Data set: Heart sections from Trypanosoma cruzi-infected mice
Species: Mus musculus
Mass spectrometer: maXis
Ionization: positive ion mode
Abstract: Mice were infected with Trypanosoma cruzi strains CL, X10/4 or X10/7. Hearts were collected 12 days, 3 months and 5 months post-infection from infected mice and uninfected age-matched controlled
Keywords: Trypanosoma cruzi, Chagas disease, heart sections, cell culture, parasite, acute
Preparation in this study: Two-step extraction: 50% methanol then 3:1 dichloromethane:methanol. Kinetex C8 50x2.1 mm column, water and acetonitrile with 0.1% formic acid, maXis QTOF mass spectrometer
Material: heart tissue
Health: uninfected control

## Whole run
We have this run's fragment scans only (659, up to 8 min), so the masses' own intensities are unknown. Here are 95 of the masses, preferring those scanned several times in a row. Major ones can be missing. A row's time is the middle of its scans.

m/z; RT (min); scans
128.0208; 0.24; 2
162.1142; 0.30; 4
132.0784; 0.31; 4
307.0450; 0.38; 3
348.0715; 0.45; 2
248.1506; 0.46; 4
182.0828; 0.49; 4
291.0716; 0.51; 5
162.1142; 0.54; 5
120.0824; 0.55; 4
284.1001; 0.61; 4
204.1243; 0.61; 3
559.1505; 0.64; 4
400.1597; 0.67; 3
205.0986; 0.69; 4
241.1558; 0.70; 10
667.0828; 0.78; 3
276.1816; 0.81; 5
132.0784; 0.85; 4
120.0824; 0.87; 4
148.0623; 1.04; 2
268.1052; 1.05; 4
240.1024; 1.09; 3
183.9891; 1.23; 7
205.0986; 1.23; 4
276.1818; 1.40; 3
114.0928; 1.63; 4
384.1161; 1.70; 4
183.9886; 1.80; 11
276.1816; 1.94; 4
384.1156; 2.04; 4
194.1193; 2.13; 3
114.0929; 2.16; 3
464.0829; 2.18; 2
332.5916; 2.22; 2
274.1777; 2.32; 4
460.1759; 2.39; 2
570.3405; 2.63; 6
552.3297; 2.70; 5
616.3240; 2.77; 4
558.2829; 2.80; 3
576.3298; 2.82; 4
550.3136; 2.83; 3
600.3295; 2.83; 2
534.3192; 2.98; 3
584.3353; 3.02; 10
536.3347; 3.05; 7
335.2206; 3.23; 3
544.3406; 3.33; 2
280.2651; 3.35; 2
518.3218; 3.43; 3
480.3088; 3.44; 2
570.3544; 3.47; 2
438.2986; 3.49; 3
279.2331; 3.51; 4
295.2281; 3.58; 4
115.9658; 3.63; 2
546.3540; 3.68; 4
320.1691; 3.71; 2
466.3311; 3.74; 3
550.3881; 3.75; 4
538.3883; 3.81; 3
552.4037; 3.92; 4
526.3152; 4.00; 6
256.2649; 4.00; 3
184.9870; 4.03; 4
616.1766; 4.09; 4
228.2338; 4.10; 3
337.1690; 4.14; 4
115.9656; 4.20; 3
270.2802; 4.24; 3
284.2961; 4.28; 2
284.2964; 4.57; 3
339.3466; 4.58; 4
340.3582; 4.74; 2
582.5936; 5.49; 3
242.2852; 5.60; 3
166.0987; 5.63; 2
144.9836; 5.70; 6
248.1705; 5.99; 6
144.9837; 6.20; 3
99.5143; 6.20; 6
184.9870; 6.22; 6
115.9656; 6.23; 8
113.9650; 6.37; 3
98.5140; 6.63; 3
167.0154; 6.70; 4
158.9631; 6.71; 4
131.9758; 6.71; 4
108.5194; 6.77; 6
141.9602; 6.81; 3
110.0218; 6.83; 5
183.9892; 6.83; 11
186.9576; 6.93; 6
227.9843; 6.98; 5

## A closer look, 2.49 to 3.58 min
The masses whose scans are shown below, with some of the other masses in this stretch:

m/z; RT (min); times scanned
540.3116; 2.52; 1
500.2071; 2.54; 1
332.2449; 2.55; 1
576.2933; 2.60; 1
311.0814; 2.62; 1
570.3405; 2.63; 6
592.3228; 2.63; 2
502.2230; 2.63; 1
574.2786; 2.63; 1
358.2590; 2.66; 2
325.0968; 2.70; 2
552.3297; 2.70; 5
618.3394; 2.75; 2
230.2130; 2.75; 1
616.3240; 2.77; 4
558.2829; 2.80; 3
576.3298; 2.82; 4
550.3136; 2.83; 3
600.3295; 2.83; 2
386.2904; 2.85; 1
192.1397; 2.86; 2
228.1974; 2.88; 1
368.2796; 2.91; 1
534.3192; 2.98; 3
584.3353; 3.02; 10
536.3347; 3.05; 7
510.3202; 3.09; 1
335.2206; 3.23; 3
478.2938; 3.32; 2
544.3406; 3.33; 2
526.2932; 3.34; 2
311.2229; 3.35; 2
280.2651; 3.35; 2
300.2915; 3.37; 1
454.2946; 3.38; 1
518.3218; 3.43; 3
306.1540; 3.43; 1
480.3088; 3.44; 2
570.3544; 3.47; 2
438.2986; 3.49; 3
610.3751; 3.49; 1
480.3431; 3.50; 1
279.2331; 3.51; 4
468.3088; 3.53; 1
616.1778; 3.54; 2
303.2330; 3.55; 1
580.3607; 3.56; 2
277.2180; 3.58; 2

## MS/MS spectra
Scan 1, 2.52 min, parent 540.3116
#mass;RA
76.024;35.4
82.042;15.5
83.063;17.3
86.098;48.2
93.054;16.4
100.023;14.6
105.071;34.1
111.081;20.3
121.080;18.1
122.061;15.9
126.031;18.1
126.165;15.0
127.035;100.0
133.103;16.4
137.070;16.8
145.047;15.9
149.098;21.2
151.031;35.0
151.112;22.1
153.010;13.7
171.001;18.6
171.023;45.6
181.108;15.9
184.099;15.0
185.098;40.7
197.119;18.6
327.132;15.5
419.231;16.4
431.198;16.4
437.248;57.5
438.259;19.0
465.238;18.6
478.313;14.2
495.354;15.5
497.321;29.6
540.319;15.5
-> Fragments with one fitting formula: 93.054 C3H9O3+, 86.098 C5H12N+, 83.063 C4H7N2+. Formula: undetermined. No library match.

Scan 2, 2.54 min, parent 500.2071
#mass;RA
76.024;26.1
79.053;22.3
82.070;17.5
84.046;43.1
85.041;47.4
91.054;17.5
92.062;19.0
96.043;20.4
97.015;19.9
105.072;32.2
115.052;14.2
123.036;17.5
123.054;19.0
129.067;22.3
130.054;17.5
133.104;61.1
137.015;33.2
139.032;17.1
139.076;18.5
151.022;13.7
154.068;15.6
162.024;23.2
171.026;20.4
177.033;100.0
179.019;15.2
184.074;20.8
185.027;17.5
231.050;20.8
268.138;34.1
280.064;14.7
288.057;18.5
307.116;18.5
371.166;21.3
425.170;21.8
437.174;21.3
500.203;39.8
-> Precursor loses C5H7NO3 to 371.166. Fragments with one fitting formula: 85.041 C3H5N2O+, 84.046 C4H6NO+. Formula: undetermined. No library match.

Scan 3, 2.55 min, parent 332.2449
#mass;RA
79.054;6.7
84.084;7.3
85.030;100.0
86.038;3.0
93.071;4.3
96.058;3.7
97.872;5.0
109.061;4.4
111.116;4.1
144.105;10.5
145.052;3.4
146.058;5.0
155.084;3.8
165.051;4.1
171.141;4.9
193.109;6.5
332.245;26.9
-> [M+H]+ of CAR 10:0;O, C17H33NO5 (rule-based lipid annotation).
Annotated peaks: 79.054 C6H7+; 85.030 C4H5O2+; 93.071 C7H9+; 111.116 C8H15+; 144.105 C7H14NO2+; 171.141 C10H19O2+; 193.109 C8H17O5+; 332.245 C17H34NO5+ precursor

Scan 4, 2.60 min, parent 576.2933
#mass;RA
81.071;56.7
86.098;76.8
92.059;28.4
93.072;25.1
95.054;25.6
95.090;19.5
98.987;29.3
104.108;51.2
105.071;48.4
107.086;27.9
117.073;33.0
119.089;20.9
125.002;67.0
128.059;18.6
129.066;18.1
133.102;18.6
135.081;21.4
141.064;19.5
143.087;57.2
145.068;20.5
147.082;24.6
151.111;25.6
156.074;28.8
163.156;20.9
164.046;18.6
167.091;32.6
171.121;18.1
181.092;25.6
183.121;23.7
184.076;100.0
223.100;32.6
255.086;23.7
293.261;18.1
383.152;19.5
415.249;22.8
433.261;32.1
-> Fragments with one fitting formula: 163.156 C6H19N4O+, 104.108 C5H14NO+, 93.072 C7H9+, 86.098 C5H12N+. Formula: undetermined. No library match.

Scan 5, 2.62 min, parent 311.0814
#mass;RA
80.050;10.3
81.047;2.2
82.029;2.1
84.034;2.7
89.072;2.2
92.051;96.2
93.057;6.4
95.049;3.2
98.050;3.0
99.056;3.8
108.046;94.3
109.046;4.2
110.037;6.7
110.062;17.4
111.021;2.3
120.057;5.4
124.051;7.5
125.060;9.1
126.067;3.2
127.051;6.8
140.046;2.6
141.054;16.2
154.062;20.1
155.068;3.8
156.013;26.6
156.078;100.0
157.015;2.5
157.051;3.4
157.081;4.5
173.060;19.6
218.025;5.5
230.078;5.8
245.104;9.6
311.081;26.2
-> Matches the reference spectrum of Sulfadimethoxine. Formula C12H14N4O4S, ion [M+H]+, structure COc1cc(NS(=O)(=O)c2ccc(N)cc2)nc(OC)n1.
Annotated peaks: 80.050 C5H6N+; 82.029 C4H4NO+; 89.072 C3H9N2O+; 92.051 C6H6N+; 93.057 C3H9O3+; 99.056 C4H7N2O+; 108.046 C6H6NO+; 124.051 C5H6N3O+; 125.060 C7H9O2+; 127.051 C5H7N2O2+; 140.046 C5H6N3O2+; 154.062 C6H8N3O2+; 156.013 C6H6NO2S+; 156.078 C6H10N3O2+; 218.025 C6H8N3O4S+; 245.104 C12H13N4O2+; 311.081 C12H15N4O4S+ precursor

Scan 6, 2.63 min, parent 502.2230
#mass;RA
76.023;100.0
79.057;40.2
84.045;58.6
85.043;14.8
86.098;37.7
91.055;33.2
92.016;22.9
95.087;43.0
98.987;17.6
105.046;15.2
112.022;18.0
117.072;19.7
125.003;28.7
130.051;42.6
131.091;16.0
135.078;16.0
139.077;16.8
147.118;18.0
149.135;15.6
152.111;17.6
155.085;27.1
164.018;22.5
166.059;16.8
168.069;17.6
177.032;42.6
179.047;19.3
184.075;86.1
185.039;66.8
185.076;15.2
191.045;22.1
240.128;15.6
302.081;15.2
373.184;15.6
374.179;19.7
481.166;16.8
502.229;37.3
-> Precursor loses C5H7NO3 to 373.184. Fragments with one fitting formula: 149.135 C11H17+, 95.087 C7H11+, 86.098 C5H12N+, 79.057 C6H7+. Formula: undetermined. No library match.

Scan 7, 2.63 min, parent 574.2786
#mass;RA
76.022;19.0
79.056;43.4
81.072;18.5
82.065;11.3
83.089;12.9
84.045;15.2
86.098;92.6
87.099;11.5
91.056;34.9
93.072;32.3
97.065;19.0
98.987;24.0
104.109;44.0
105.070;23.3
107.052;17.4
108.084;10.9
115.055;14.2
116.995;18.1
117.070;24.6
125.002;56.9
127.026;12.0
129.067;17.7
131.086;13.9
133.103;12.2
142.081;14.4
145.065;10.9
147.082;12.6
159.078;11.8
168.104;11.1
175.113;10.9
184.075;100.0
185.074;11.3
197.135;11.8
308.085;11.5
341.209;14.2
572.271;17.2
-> Fragments with one fitting formula: 108.084 C7H10N+, 104.109 C5H14NO+, 93.072 C7H9+, 86.098 C5H12N+, 81.072 C6H9+, 79.056 C6H7+. Formula: undetermined. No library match.

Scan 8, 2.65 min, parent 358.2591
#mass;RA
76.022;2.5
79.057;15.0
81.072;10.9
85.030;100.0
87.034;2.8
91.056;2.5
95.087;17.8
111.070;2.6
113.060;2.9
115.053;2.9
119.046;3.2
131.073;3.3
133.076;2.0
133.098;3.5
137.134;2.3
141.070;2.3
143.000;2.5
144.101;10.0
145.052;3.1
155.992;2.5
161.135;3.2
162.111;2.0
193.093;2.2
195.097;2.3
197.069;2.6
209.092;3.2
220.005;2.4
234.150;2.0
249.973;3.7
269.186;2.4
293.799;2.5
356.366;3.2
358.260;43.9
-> Composition C19H36NO5+; not identified further. Confidence 0.99.
Annotated peaks: 81.072 C6H9+; 85.030 C4H5O2+; 95.087 C7H11+; 358.260 C19H36NO5+ precursor

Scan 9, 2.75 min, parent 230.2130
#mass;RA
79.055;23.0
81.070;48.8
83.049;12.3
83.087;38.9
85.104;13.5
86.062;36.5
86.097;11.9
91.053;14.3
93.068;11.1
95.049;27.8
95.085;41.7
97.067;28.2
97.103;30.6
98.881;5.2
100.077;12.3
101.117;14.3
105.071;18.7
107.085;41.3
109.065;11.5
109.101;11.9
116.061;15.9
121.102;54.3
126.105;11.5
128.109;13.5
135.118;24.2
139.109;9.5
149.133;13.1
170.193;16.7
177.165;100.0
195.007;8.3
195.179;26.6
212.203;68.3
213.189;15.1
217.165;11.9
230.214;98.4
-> C13H28NO2+; most likely C13H27NO2 as [M+H]+. No structure assigned. Confidence 0.82.
Annotated peaks: 79.055 C6H7+; 81.070 C6H9+; 83.049 C5H7O+; 83.087 C6H11+; 86.062 C4H8NO+; 86.097 C5H12N+; 91.053 C7H7+; 95.049 C6H7O+; 95.085 C7H11+; 97.067 C6H9O+; 97.103 C7H13+; 100.077 C5H10NO+; 105.071 C8H9+; 107.085 C8H11+; 109.065 C7H9O+; 109.101 C8H13+; 121.102 C9H13+; 128.109 C7H14NO+; 135.118 C10H15+; 149.133 C11H17+; 170.193 C11H24N+; 177.165 C13H21+; 195.179 C13H23O+; 212.203 C13H26NO+; 213.189 C13H25O2+; 230.214 C13H28NO2+ precursor
Possible structures for C13H27NO2 [M+H]+ (probability): CCCCCCCCCCC(O)CC(N)=O (in silico) (11%); NC(=O)CCCCCCCCCCCCO (in silico) (7%); none of these (82%)

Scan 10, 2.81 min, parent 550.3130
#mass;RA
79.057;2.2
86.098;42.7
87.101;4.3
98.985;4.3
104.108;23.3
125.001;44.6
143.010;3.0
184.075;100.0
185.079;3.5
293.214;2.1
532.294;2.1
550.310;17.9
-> Composition C26H49NO9P+; not identified further. Confidence 0.93.
Annotated peaks: 86.098 C5H12N+; 98.985 H4O4P+; 104.108 C5H14NO+; 125.001 C2H6O4P+; 184.075 C5H15NO4P+

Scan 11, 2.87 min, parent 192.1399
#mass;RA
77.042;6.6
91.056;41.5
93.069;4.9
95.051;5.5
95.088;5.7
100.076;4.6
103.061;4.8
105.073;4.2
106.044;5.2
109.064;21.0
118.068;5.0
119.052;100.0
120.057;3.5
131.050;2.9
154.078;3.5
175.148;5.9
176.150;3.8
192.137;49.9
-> Composition C12H18NO+; not identified further. Confidence 0.95.
Annotated peaks: 91.056 C7H7+; 95.051 C6H7O+; 95.088 C7H11+; 100.076 C5H10NO+; 105.073 C8H9+; 109.064 C7H9O+; 118.068 C8H8N+; 119.052 C8H7O+

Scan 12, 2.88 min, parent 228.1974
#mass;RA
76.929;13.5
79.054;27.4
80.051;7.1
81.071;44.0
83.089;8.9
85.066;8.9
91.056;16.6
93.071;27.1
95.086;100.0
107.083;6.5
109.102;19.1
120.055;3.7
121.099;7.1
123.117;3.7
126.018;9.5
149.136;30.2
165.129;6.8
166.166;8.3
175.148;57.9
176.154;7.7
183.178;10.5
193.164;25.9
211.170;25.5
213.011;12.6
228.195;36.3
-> Composition C13H26NO2+; not identified further. Confidence 0.99.
Annotated peaks: 79.054 C6H7+; 80.051 C5H6N+; 81.071 C6H9+; 85.066 C5H9O+; 91.056 C7H7+; 93.071 C7H9+; 95.086 C7H11+; 109.102 C8H13+; 165.129 C11H17O+; 175.148 C13H19+; 183.178 C12H23O+; 211.170 C13H23O2+

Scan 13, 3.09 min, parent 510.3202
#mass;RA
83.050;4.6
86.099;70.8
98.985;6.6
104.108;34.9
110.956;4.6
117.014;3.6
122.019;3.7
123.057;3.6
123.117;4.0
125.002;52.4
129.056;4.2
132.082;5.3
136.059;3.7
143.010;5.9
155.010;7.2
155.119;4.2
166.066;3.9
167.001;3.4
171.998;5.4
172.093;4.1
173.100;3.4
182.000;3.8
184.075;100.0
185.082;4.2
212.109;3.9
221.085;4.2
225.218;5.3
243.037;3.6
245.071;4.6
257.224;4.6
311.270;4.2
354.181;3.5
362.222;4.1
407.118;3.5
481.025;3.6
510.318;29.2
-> C24H49NO8P+; most likely C24H48NO8P as [M+H]+. No structure assigned. Confidence 0.82.
Annotated peaks: 83.050 C5H7O+; 86.099 C5H12N+; 98.985 H4O4P+; 104.108 C5H14NO+; 123.117 C9H15+; 125.002 C2H6O4P+; 129.056 C6H9O3+; 132.082 C9H10N+; 143.010 C2H8O5P+; 155.010 C3H8O5P+; 184.075 C5H15NO4P+; 185.082 C9H13O4+; 221.085 C12H13O4+; 510.318 C24H49NO8P+ precursor

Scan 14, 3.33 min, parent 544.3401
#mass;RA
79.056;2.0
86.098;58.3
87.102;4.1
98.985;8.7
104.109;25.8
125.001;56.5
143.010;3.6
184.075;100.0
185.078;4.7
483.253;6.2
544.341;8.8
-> [M+H]+ of LPC 20:4, C28H50NO7P (rule-based lipid annotation).
Annotated peaks: 86.098 C5H12N+; 98.985 H4O4P+; 104.109 C5H14NO+; 125.001 C2H6O4P+; 184.075 C5H15NO4P+; 544.341 C28H51NO7P+ precursor

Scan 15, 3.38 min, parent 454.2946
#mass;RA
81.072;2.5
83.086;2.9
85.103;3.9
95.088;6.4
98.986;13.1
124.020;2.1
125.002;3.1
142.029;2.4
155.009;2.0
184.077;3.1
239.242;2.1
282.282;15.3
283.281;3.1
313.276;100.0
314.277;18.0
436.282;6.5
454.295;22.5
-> Level 3: LPE 16:0 | C21H44NO7P | [M+H]+.
Annotated peaks: 95.088 C7H11+; 98.986 H4O4P+; 282.282 C18H36NO+; 313.276 C19H37O3+; 436.282 C21H43NO6P+; 454.295 C21H45NO7P+ precursor

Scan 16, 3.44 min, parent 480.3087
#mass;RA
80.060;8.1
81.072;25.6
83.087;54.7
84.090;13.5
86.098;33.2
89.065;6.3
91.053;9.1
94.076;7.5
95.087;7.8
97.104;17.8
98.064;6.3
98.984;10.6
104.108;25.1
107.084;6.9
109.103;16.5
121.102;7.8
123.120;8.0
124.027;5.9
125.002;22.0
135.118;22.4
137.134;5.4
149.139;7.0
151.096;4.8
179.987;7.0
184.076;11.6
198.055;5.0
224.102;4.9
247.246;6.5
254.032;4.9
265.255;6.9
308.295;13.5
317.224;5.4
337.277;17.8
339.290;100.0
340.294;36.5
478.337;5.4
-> Composition C23H47NO7P+; not identified further. Confidence 0.99.
Annotated peaks: 81.072 C6H9+; 83.087 C6H11+; 86.098 C5H12N+; 91.053 C7H7+; 95.087 C7H11+; 97.104 C7H13+; 98.984 H4O4P+; 104.108 C5H14NO+; 109.103 C8H13+; 121.102 C9H13+; 125.002 C2H6O4P+; 135.118 C10H15+; 137.134 C10H17+; 247.246 C18H31+; 265.255 C18H33O+; 308.295 C20H38NO+; 317.224 C17H34O3P+; 337.277 C21H37O3+; 339.290 C21H39O3+

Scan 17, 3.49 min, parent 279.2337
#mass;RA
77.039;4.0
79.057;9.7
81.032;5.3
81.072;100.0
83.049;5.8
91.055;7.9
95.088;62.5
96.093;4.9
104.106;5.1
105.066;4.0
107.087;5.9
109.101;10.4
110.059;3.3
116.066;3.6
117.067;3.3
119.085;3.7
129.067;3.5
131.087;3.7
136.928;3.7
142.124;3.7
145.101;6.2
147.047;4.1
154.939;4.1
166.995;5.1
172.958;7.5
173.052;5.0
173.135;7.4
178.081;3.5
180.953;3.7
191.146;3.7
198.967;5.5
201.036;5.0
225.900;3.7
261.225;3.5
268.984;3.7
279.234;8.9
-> Composition C18H31O2+; not identified further. Confidence 0.98.
Annotated peaks: 77.039 C6H5+; 79.057 C6H7+; 81.072 C6H9+; 83.049 C5H7O+; 91.055 C7H7+; 95.088 C7H11+; 107.087 C8H11+; 109.101 C8H13+; 145.101 C11H13+; 279.234 C18H31O2+ precursor

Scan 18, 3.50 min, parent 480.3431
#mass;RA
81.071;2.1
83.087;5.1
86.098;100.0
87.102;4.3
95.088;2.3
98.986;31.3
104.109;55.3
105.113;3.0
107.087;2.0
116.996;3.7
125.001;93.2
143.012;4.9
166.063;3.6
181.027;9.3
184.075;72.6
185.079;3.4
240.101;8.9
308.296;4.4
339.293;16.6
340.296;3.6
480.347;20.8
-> C24H51NO6P+; most likely C24H50NO6P as [M+H]+. No structure assigned. Confidence 0.95. Class: Glycerophospholipids.
Annotated peaks: 83.087 C6H11+; 86.098 C5H12N+; 98.986 H4O4P+; 104.109 C5H14NO+; 125.001 C2H6O4P+; 143.012 C2H8O5P+; 181.027 C5H10O5P+; 184.075 C5H15NO4P+; 308.296 C20H38NO+; 339.293 C21H39O3+; 480.347 C24H51NO6P+ precursor

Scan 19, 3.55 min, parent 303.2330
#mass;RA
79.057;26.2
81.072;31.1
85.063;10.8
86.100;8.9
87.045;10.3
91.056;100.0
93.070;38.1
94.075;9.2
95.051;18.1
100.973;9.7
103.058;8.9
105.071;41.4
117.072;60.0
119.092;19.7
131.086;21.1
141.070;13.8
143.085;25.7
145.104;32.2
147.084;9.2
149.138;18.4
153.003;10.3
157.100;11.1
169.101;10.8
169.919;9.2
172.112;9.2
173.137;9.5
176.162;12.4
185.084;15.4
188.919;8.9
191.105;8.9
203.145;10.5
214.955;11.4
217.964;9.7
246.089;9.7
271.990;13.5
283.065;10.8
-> Composition C20H31O2+; not identified further. Confidence 0.99.
Annotated peaks: 81.072 C6H9+; 87.045 C4H7O2+; 91.056 C7H7+; 93.070 C7H9+; 95.051 C6H7O+; 105.071 C8H9+; 117.072 C9H9+; 131.086 C10H11+; 141.070 C11H9+; 143.085 C11H11+; 145.104 C11H13+; 147.084 C10H11O+; 203.145 C14H19O+

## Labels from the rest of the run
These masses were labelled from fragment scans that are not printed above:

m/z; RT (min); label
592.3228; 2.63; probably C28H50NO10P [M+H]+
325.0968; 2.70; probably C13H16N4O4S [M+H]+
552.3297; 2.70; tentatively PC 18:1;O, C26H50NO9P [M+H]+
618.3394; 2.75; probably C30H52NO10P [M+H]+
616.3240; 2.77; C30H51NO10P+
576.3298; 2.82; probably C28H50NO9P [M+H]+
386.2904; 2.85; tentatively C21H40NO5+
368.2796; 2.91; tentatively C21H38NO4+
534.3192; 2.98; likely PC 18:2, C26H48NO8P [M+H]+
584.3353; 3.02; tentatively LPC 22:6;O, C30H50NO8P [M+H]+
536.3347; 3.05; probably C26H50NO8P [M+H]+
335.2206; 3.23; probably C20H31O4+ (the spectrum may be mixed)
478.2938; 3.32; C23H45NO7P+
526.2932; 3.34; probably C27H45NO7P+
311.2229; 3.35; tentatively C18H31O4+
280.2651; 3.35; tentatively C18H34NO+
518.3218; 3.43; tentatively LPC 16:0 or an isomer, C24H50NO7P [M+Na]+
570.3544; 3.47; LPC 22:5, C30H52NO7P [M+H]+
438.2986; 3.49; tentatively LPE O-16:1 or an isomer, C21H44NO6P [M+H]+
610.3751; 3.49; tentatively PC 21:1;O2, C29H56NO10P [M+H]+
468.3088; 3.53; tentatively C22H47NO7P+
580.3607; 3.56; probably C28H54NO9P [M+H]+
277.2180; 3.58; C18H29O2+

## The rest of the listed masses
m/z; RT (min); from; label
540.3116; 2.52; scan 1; no label
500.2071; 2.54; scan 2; no label
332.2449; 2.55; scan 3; CAR 10:0;O, C17H33NO5 [M+H]+
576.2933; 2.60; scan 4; no label
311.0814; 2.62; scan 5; putatively Sulfadimethoxine, C12H14N4O4S [M+H]+, often an added standard
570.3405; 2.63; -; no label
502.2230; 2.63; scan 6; no label
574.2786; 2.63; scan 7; no label
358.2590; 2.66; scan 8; C19H36NO5+
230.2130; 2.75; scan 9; probably C13H27NO2 [M+H]+
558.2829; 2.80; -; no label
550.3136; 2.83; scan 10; C26H49NO9P+
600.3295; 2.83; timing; probably [M+H-H2O]+ of the molecule that gives 618.3394 (C30H52NO10P)
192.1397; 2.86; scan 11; C12H18NO+
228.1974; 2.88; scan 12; C13H26NO2+
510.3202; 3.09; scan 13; probably C24H48NO8P [M+H]+
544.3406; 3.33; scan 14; LPC 20:4, C28H50NO7P [M+H]+
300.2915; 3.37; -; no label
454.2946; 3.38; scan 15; LPE 16:0, C21H44NO7P [M+H]+
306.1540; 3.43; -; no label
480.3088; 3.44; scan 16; C23H47NO7P+
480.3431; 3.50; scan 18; probably C24H50NO6P [M+H]+
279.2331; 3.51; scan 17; C18H31O2+
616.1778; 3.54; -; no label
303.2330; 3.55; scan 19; C20H31O2+

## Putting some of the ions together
- At 2.75 min, 2 masses probably come from one molecule, C30H52NO10P: 618.3394 [M+H]+ and 600.3295 [M+H-H2O]+.